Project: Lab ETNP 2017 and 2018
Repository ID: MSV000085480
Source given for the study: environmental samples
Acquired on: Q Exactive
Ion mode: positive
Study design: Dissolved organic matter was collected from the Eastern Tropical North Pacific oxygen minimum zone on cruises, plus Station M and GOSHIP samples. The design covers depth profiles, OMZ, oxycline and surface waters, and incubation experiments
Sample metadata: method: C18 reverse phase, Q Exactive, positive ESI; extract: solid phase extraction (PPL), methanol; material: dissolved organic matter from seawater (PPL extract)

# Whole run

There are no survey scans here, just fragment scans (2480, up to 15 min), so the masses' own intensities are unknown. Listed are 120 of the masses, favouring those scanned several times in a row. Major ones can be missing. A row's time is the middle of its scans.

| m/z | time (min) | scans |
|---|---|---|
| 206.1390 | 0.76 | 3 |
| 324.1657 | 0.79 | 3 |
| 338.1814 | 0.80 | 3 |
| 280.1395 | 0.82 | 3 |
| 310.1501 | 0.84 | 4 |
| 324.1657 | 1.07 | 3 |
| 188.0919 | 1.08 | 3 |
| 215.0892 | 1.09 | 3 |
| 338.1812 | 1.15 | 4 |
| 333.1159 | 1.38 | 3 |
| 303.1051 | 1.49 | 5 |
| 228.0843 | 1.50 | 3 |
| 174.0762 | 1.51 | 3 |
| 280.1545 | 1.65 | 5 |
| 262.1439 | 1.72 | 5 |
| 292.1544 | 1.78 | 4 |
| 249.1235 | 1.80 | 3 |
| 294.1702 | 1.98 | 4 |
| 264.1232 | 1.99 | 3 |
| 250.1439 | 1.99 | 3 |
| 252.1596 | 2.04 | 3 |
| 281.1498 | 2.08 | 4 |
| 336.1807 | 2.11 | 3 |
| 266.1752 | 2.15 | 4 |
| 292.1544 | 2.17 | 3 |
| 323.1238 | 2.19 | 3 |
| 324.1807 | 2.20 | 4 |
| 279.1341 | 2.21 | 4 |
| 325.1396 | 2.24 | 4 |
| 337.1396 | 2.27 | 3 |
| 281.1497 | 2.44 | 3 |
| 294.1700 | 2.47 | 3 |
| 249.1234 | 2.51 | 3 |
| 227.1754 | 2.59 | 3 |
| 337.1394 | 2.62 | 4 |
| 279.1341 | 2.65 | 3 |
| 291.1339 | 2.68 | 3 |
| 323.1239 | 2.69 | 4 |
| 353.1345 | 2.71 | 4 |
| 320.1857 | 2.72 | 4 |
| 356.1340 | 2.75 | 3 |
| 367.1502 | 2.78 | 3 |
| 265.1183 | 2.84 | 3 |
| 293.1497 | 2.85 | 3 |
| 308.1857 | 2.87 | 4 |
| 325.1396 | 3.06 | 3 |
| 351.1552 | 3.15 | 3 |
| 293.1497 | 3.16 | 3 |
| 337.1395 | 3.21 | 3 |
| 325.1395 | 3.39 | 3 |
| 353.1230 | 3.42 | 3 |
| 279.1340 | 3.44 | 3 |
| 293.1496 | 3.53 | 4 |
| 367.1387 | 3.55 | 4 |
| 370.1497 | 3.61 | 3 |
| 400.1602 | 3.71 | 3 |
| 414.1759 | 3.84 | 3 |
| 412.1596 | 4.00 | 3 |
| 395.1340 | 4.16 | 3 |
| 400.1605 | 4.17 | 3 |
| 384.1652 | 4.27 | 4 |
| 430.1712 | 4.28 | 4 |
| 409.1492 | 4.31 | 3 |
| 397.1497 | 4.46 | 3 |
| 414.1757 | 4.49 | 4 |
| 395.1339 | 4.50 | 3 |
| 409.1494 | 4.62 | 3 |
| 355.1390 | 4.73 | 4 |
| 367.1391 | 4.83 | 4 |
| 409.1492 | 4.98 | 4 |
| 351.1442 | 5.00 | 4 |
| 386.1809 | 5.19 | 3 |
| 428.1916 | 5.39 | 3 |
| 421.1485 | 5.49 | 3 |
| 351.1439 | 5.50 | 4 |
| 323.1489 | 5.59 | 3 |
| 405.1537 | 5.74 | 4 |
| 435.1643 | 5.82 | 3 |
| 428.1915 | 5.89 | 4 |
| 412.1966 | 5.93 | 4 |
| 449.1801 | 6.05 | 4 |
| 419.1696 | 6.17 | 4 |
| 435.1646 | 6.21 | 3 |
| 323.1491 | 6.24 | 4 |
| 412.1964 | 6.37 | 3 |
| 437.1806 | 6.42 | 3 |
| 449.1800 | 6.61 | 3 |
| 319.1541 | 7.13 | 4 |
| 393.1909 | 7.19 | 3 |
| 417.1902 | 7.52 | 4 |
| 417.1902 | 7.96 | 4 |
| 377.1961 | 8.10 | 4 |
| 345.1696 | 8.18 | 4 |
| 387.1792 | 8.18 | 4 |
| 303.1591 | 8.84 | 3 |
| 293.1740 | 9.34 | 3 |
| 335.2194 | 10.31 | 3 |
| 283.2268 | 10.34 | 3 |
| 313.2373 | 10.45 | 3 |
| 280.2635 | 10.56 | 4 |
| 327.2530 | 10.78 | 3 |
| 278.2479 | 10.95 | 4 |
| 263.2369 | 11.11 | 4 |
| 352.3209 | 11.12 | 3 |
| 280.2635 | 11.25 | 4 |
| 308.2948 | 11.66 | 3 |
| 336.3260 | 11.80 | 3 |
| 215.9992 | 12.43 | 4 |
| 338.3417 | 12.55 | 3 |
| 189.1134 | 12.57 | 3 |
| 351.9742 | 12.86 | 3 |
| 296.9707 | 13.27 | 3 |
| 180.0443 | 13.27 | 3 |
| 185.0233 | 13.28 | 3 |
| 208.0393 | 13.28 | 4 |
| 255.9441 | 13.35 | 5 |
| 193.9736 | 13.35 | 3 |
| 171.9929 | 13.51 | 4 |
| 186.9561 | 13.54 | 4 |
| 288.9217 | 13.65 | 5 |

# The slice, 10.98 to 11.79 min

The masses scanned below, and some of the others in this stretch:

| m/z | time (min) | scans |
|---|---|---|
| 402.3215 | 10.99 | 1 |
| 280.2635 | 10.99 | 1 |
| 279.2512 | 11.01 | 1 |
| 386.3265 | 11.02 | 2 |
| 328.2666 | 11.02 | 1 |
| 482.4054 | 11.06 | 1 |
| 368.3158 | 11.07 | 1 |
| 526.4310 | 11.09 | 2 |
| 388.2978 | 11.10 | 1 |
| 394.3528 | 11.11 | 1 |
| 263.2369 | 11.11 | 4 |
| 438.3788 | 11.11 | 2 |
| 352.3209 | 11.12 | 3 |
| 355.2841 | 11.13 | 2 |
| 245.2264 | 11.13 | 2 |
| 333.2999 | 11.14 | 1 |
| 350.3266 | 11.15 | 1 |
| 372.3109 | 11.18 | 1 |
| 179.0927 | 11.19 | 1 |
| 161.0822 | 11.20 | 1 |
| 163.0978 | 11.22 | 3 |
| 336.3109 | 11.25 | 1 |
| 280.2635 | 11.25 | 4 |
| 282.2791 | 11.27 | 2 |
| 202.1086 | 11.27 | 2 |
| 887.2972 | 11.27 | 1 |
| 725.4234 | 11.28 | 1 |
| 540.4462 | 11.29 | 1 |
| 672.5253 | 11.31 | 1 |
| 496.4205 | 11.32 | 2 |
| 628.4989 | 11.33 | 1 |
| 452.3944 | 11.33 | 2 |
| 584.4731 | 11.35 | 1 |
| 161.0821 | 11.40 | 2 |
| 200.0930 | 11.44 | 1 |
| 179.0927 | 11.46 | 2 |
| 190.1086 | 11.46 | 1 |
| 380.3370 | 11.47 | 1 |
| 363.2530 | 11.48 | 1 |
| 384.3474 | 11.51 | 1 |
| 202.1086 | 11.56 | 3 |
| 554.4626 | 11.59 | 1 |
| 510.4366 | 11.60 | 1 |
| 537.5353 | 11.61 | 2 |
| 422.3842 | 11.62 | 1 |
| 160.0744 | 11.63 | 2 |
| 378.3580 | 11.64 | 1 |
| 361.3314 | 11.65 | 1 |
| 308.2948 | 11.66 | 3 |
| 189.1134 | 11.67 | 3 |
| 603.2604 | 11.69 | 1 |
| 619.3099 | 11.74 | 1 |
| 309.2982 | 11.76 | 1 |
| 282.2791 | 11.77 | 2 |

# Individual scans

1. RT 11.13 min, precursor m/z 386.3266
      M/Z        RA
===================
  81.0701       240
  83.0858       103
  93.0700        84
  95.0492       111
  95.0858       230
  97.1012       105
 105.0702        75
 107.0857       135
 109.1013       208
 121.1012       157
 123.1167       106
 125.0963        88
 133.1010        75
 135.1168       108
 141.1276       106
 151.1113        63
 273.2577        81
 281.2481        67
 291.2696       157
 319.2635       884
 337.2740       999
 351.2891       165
The ion is C22H44NO4+. Confidence 1.00. Likely class: Fatty Acyls.
Peak assignments:
351.2891 C22H39O3+ loss of H2O + NH3
337.2740 C21H37O3+
319.2635 C21H35O2+
281.2481 C18H33O2+
273.2577 C20H33+
151.1113 C10H15O+
141.1276 C9H17O+
135.1168 C10H15+
133.1010 C10H13+
125.0963 C8H13O+
123.1167 C9H15+
121.1012 C9H13+
109.1013 C8H13+
107.0857 C8H11+
105.0702 C8H9+
97.1012 C7H13+
95.0858 C7H11+
95.0492 C6H7O+
93.0700 C7H9+
83.0858 C6H11+
81.0701 C6H9+

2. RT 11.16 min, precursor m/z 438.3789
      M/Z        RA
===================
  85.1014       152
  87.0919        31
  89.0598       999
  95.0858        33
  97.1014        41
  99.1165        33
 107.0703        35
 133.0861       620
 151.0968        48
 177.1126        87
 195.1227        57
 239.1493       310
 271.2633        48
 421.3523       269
Likely formula C23H48O6 ([M+NH4]+, ion C23H52NO6+). Confidence 0.98. Likely class: Organooxygen compounds.
Peak assignments:
421.3523 C23H49O6+ loss of NH3
239.1493 C10H23O6+
195.1227 C8H19O5+
151.0968 C6H15O4+
97.1014 C7H13+
85.1014 C6H13+

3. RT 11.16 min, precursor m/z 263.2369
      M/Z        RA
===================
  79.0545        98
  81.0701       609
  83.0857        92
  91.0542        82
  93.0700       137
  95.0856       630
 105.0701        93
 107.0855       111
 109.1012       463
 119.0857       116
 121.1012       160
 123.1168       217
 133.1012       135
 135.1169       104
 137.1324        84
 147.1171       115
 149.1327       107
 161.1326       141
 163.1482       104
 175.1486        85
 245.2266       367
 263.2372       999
The ion is C18H31O+. Confidence 1.00.
Peak assignments:
263.2372 C18H31O+ precursor
245.2266 C18H29+ loss of H2O
175.1486 C13H19+ loss of C5H12O
163.1482 C12H19+
161.1326 C12H17+
149.1327 C11H17+
147.1171 C11H15+
137.1324 C10H17+
135.1169 C10H15+
133.1012 C10H13+
123.1168 C9H15+
121.1012 C9H13+
119.0857 C9H11+
109.1012 C8H13+
107.0855 C8H11+
105.0701 C8H9+
95.0856 C7H11+
93.0700 C7H9+
91.0542 C7H7+
83.0857 C6H11+
81.0701 C6H9+
79.0545 C6H7+

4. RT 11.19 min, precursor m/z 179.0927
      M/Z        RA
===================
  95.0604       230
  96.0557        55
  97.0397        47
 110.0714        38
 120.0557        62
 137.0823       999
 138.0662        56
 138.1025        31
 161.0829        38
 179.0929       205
The ion is C8H11N4O+. Confidence 1.00.
Peak assignments:
179.0929 C8H11N4O+ precursor
138.0662 C6H8N3O+ loss of C2H3N
137.0823 C6H9N4+ loss of C2H2O
120.0557 C6H6N3+ loss of C2H5NO
97.0397 C4H5N2O+ loss of C4H6N2
96.0557 C4H6N3+ loss of C4H5NO
95.0604 C5H7N2+ loss of C3H4N2O

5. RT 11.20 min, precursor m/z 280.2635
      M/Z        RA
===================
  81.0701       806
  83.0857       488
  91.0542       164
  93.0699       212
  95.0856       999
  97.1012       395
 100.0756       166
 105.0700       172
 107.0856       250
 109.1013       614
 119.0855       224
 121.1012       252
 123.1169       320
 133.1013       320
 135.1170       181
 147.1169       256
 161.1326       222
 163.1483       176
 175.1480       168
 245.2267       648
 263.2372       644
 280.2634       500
The ion is C18H34NO+. Confidence 0.99. Likely class: Fatty Acyls.
Peak assignments:
280.2634 C18H34NO+ precursor
263.2372 C18H31O+ loss of NH3
245.2267 C18H29+ loss of H2O + NH3
163.1483 C12H19+
147.1169 C11H15+
135.1170 C10H15+
133.1013 C10H13+
123.1169 C9H15+
121.1012 C9H13+
119.0855 C9H11+
109.1013 C8H13+
107.0856 C8H11+
105.0700 C8H9+
100.0756 C5H10NO+
97.1012 C7H13+
95.0856 C7H11+
93.0699 C7H9+
91.0542 C7H7+
83.0857 C6H11+
81.0701 C6H9+

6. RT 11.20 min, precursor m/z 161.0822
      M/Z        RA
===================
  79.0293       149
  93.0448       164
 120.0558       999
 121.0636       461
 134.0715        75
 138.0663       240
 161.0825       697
The ion is C8H9N4+. Confidence 1.00.
Peak assignments:
161.0825 C8H9N4+ precursor
134.0715 C7H8N3+ loss of HCN
121.0636 C6H7N3+•
120.0558 C6H6N3+ loss of C2H3N
93.0448 C5H5N2+ loss of C3H4N2
79.0293 C4H3N2+ loss of C4H6N2

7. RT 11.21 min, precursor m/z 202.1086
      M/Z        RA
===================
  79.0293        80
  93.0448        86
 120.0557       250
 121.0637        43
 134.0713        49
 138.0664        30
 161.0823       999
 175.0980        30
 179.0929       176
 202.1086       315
The ion is C10H12N5+. Confidence 0.99.
Peak assignments:
202.1086 C10H12N5+ precursor
161.0823 C8H9N4+ loss of C2H3N
134.0713 C7H8N3+ loss of C3H4N2
120.0557 C6H6N3+ loss of C4H6N2
93.0448 C5H5N2+
79.0293 C4H3N2+

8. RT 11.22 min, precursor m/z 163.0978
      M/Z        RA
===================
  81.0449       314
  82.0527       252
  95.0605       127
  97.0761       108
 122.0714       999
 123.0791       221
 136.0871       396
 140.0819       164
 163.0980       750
The ion is C8H11N4+. Confidence 1.00.
Peak assignments:
163.0980 C8H11N4+ precursor
136.0871 C7H10N3+ loss of HCN
123.0791 C6H9N3+•
122.0714 C6H8N3+ loss of C2H3N
97.0761 C5H9N2+ loss of C3H2N2
95.0605 C5H7N2+ loss of C3H4N2
81.0449 C4H5N2+ loss of C4H6N2

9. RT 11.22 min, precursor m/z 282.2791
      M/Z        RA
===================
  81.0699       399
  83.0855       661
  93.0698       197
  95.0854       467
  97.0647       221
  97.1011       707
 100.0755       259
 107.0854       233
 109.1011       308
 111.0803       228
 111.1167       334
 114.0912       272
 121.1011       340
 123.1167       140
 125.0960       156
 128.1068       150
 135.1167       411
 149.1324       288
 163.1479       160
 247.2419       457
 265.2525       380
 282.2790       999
The ion is C18H36NO+. Confidence 1.00. Likely class: Fatty Acyls.
Peak assignments:
282.2790 C18H36NO+ precursor
265.2525 C18H33O+ loss of NH3
247.2419 C18H31+ loss of H2O + NH3
149.1324 C11H17+
135.1167 C10H15+
128.1068 C7H14NO+
125.0960 C8H13O+
123.1167 C9H15+
121.1011 C9H13+
114.0912 C6H12NO+
111.1167 C8H15+
111.0803 C7H11O+
109.1011 C8H13+
107.0854 C8H11+
100.0755 C5H10NO+
97.1011 C7H13+
97.0647 C6H9O+
95.0854 C7H11+
93.0698 C7H9+
83.0855 C6H11+
81.0699 C6H9+

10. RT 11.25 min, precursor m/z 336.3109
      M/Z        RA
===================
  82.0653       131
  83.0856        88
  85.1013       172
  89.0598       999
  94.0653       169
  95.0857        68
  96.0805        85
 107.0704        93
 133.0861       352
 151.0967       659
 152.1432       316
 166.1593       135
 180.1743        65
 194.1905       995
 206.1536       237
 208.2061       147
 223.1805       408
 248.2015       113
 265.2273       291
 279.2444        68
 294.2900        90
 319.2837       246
The ion is C18H42NO4+. Confidence 0.99. Likely class: Organooxygen compounds.
Peak assignments:
319.2837 C18H39O4+ loss of NH3
180.1743 C12H22N+
166.1593 C11H20N+
152.1432 C10H18N+
151.0967 C6H15O4+
107.0704 C4H11O3+
95.0857 C7H11+
85.1013 C6H13+
83.0856 C6H11+

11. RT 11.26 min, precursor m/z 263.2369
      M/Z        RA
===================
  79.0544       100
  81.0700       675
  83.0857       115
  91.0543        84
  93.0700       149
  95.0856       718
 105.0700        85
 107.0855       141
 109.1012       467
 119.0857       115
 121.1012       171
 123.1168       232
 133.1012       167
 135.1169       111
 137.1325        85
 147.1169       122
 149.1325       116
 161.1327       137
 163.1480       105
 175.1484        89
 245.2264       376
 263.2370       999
The ion is C18H31O+. Confidence 1.00. Likely class: Fatty Acyls.
Peak assignments:
263.2370 C18H31O+ precursor
245.2264 C18H29+ loss of H2O
175.1484 C13H19+ loss of C5H12O
163.1480 C12H19+
161.1327 C12H17+
149.1325 C11H17+
147.1169 C11H15+
137.1325 C10H17+
135.1169 C10H15+
133.1012 C10H13+
123.1168 C9H15+
121.1012 C9H13+
119.0857 C9H11+
109.1012 C8H13+
107.0855 C8H11+
105.0700 C8H9+
95.0856 C7H11+
93.0700 C7H9+
91.0543 C7H7+
83.0857 C6H11+
81.0700 C6H9+
79.0544 C6H7+

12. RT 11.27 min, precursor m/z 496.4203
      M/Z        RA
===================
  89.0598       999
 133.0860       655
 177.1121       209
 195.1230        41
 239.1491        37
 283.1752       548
Likely formula C26H54O7 ([M+NH4]+, ion C26H58NO7+). Confidence 0.92. Likely class: Organooxygen compounds.
Peak assignments:
283.1752 C12H27O7+
195.1230 C8H19O5+

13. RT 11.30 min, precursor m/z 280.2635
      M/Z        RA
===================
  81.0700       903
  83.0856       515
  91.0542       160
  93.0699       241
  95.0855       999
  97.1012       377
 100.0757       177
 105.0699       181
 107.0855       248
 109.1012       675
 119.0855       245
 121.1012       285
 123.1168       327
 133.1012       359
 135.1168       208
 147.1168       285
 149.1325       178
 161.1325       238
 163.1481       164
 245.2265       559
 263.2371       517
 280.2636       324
The ion is C18H34NO+. Confidence 0.99. Likely class: Fatty Acyls.
Peak assignments:
280.2636 C18H34NO+ precursor
263.2371 C18H31O+ loss of NH3
245.2265 C18H29+ loss of H2O + NH3
163.1481 C12H19+
149.1325 C11H17+
147.1168 C11H15+
135.1168 C10H15+
133.1012 C10H13+
123.1168 C9H15+
121.1012 C9H13+
119.0855 C9H11+
109.1012 C8H13+
107.0855 C8H11+
105.0699 C8H9+
100.0757 C5H10NO+
97.1012 C7H13+
95.0855 C7H11+
93.0699 C7H9+
91.0542 C7H7+
83.0856 C6H11+
81.0700 C6H9+

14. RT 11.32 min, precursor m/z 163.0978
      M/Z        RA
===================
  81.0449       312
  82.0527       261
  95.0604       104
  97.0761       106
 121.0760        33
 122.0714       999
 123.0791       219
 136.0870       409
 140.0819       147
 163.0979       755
The ion is C8H11N4+. Confidence 1.00.
Peak assignments:
163.0979 C8H11N4+ precursor
136.0870 C7H10N3+ loss of HCN
123.0791 C6H9N3+•
122.0714 C6H8N3+ loss of C2H3N
97.0761 C5H9N2+ loss of C3H2N2
95.0604 C5H7N2+ loss of C3H4N2
81.0449 C4H5N2+ loss of C4H6N2

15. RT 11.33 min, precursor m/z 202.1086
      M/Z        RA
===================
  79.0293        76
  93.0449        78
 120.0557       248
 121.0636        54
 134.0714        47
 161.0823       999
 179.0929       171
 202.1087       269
The ion is C10H12N5+. Confidence 1.00.
Peak assignments:
202.1087 C10H12N5+ precursor
161.0823 C8H9N4+ loss of C2H3N
134.0714 C7H8N3+ loss of C3H4N2
120.0557 C6H6N3+ loss of C4H6N2
93.0449 C5H5N2+
79.0293 C4H3N2+

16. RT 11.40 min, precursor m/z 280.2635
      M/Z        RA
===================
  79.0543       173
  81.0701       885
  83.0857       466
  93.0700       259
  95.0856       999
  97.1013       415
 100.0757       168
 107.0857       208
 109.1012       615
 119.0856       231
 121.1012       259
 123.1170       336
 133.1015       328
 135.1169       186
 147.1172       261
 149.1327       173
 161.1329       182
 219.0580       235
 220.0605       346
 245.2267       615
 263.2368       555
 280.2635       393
The ion is C18H34NO+. Confidence 0.99.
Peak assignments:
280.2635 C18H34NO+ precursor
263.2368 C18H31O+ loss of NH3
245.2267 C18H29+ loss of H2O + NH3
149.1327 C11H17+
147.1172 C11H15+
135.1169 C10H15+
133.1015 C10H13+
123.1170 C9H15+
121.1012 C9H13+
119.0856 C9H11+
109.1012 C8H13+
107.0857 C8H11+
100.0757 C5H10NO+
97.1013 C7H13+
95.0856 C7H11+
93.0700 C7H9+
83.0857 C6H11+
81.0701 C6H9+
79.0543 C6H7+

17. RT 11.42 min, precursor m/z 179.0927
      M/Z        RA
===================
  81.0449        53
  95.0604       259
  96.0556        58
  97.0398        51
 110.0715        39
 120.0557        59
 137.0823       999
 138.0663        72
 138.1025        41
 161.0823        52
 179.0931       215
The ion is C8H11N4O+. Confidence 1.00.
Peak assignments:
179.0931 C8H11N4O+ precursor
161.0823 C8H9N4+ loss of H2O
138.0663 C6H8N3O+ loss of C2H3N
137.0823 C6H9N4+ loss of C2H2O
120.0557 C6H6N3+ loss of C2H5NO
97.0398 C4H5N2O+ loss of C4H6N2
96.0556 C4H6N3+ loss of C4H5NO
95.0604 C5H7N2+ loss of C3H4N2O
81.0449 C4H5N2+ loss of C4H6N2O

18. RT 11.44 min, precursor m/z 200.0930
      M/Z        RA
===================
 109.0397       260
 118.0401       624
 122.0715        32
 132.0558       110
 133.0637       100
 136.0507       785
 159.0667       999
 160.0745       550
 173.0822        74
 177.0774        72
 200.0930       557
The ion is C10H10N5+. Confidence 0.93.
Peak assignments:
200.0930 C10H10N5+ precursor
173.0822 C9H9N4+ loss of HCN
160.0745 C8H8N4+•
159.0667 C8H7N4+ loss of C2H3N
132.0558 C7H6N3+ loss of C3H4N2
118.0401 C6H4N3+ loss of C4H6N2

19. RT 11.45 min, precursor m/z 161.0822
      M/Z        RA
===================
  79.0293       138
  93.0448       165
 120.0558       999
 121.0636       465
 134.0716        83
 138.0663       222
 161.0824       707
The ion is C8H9N4+. Confidence 1.00.
Peak assignments:
161.0824 C8H9N4+ precursor
134.0716 C7H8N3+ loss of HCN
121.0636 C6H7N3+•
120.0558 C6H6N3+ loss of C2H3N
93.0448 C5H5N2+ loss of C3H4N2
79.0293 C4H3N2+ loss of C4H6N2

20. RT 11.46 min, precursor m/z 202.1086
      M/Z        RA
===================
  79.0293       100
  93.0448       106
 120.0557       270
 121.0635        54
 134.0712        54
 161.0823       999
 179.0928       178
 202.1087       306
The ion is C10H12N5+. Confidence 0.99.
Peak assignments:
202.1087 C10H12N5+ precursor
161.0823 C8H9N4+ loss of C2H3N
134.0712 C7H8N3+ loss of C3H4N2
120.0557 C6H6N3+ loss of C4H6N2
93.0448 C5H5N2+
79.0293 C4H3N2+

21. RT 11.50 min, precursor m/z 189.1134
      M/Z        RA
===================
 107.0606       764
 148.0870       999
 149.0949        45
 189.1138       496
The ion is C10H13N4+. Confidence 0.99.
Peak assignments:
189.1138 C10H13N4+ precursor
148.0870 C8H10N3+ loss of C2H3N
107.0606 C6H7N2+ loss of C4H6N2

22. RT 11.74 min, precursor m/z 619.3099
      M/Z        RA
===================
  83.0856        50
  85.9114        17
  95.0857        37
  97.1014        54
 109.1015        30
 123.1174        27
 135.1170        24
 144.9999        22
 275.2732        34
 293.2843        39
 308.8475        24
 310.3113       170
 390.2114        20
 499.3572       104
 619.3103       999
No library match. No formula scored well. Fragments with one fitting formula: 135.1170 C10H15+, 123.1174 C9H15+, 109.1015 C8H13+, 97.1014 C7H13+, 95.0857 C7H11+, 83.0856 C6H11+.

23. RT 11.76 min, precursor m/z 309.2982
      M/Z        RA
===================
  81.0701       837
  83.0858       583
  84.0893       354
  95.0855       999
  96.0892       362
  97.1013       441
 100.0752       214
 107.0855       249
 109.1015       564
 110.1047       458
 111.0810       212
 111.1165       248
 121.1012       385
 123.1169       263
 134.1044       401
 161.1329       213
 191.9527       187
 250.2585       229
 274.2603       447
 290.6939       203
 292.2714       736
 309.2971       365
Tentatively the lipid FA 20:2 amide (C20H37NO, [M+H]+). The selected precursor is its M+1 isotope peak. Confidence 0.83.

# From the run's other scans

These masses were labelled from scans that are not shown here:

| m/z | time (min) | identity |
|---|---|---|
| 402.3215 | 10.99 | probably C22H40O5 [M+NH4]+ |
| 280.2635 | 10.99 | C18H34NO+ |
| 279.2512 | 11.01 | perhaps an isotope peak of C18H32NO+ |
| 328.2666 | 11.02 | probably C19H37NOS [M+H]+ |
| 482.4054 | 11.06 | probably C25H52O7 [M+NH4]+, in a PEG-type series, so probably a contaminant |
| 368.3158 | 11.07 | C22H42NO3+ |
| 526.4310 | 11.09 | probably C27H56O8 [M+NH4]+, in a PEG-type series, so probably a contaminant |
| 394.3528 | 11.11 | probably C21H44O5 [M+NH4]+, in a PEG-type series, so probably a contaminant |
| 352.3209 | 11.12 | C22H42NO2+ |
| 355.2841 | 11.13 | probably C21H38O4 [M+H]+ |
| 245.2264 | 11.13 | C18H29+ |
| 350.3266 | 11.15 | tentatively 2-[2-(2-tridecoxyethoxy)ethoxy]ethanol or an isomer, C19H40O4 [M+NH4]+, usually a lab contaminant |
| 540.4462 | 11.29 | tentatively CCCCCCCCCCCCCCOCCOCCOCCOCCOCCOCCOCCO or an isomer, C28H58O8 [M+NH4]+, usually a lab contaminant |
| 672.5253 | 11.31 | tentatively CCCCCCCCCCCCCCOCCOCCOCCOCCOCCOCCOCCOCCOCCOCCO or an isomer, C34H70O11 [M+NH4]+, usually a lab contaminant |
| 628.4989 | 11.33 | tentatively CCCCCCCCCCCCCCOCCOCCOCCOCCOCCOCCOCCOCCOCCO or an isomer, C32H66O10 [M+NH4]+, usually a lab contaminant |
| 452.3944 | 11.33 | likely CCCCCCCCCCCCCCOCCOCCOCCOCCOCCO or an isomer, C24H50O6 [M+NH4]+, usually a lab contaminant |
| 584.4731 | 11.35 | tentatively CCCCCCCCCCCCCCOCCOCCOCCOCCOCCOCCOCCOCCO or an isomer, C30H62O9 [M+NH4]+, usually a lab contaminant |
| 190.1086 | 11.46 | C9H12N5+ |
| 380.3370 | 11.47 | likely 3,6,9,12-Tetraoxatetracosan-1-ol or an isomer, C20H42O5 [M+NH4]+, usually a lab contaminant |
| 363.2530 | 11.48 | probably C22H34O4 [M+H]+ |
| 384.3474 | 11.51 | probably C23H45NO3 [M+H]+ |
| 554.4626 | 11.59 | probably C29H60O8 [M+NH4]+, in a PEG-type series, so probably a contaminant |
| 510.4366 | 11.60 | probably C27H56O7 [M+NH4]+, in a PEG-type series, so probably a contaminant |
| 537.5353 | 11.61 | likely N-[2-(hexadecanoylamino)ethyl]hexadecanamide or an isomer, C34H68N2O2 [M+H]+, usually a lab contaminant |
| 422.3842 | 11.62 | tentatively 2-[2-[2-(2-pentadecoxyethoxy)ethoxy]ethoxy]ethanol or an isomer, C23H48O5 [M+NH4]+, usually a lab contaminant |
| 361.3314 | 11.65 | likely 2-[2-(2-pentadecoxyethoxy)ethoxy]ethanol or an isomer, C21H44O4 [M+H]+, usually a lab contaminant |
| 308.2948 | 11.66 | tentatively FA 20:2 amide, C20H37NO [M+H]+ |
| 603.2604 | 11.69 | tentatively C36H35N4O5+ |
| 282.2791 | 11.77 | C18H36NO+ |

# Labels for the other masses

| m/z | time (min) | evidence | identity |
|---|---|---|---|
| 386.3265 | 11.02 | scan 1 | C22H44NO4+ |
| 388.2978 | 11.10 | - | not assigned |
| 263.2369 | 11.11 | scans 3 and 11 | C18H31O+ |
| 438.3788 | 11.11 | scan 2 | probably C23H48O6 [M+NH4]+, in a PEG-type series, so probably a contaminant |
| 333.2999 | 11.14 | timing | probably [M+H]+ of the molecule that gives 350.3266 (tentatively 2-[2-(2-tridecoxyethoxy)ethoxy]ethanol or an isomer), usually a lab contaminant |
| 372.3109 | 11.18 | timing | probably [M+NH4]+ of the molecule that gives 355.2841 (C21H38O4) |
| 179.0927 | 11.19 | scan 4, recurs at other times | C8H11N4O+ (perhaps background, or a peak's tail) |
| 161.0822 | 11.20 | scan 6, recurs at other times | C8H9N4+ (perhaps background, or a peak's tail) |
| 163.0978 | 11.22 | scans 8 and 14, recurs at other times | C8H11N4+ (perhaps background, or a peak's tail) |
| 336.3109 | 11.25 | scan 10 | C18H42NO4+ |
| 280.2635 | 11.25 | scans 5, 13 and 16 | C18H34NO+ |
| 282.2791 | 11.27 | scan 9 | C18H36NO+ |
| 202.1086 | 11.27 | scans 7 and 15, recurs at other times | C10H12N5+ (perhaps background, or a peak's tail) |
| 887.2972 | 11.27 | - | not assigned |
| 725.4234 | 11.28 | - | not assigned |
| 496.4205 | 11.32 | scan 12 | probably C26H54O7 [M+NH4]+, in a PEG-type series, so probably a contaminant |
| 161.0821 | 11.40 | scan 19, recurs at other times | C8H9N4+ (perhaps background, or a peak's tail) |
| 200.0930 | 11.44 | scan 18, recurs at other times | C10H10N5+ (perhaps background, or a peak's tail) |
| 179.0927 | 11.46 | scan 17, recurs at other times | C8H11N4O+ (perhaps background, or a peak's tail) |
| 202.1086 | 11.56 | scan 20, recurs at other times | C10H12N5+ (perhaps background, or a peak's tail) |
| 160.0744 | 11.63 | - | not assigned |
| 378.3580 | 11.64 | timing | probably [M+NH4]+ of the molecule that gives 361.3314 (likely 2-[2-(2-pentadecoxyethoxy)ethoxy]ethanol or an isomer), usually a lab contaminant |
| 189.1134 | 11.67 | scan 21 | C10H13N4+ |
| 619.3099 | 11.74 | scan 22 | not assigned |
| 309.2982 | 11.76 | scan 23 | perhaps an isotope peak of C20H38NO+ |

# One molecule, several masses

- At 11.13 min, 2 masses probably come from one molecule, C21H38O4: 355.2841 [M+H]+ and 372.3109 [M+NH4]+.
- At 11.15 min, 2 masses probably come from one molecule, tentatively 2-[2-(2-tridecoxyethoxy)ethoxy]ethanol or an isomer (C19H40O4), usually a lab contaminant: 350.3266 [M+NH4]+ and 333.2999 [M+H]+.
- At 11.65 min, 2 masses probably come from one molecule, likely 2-[2-(2-pentadecoxyethoxy)ethoxy]ethanol or an isomer (C21H44O4), usually a lab contaminant: 361.3314 [M+H]+ and 378.3580 [M+NH4]+.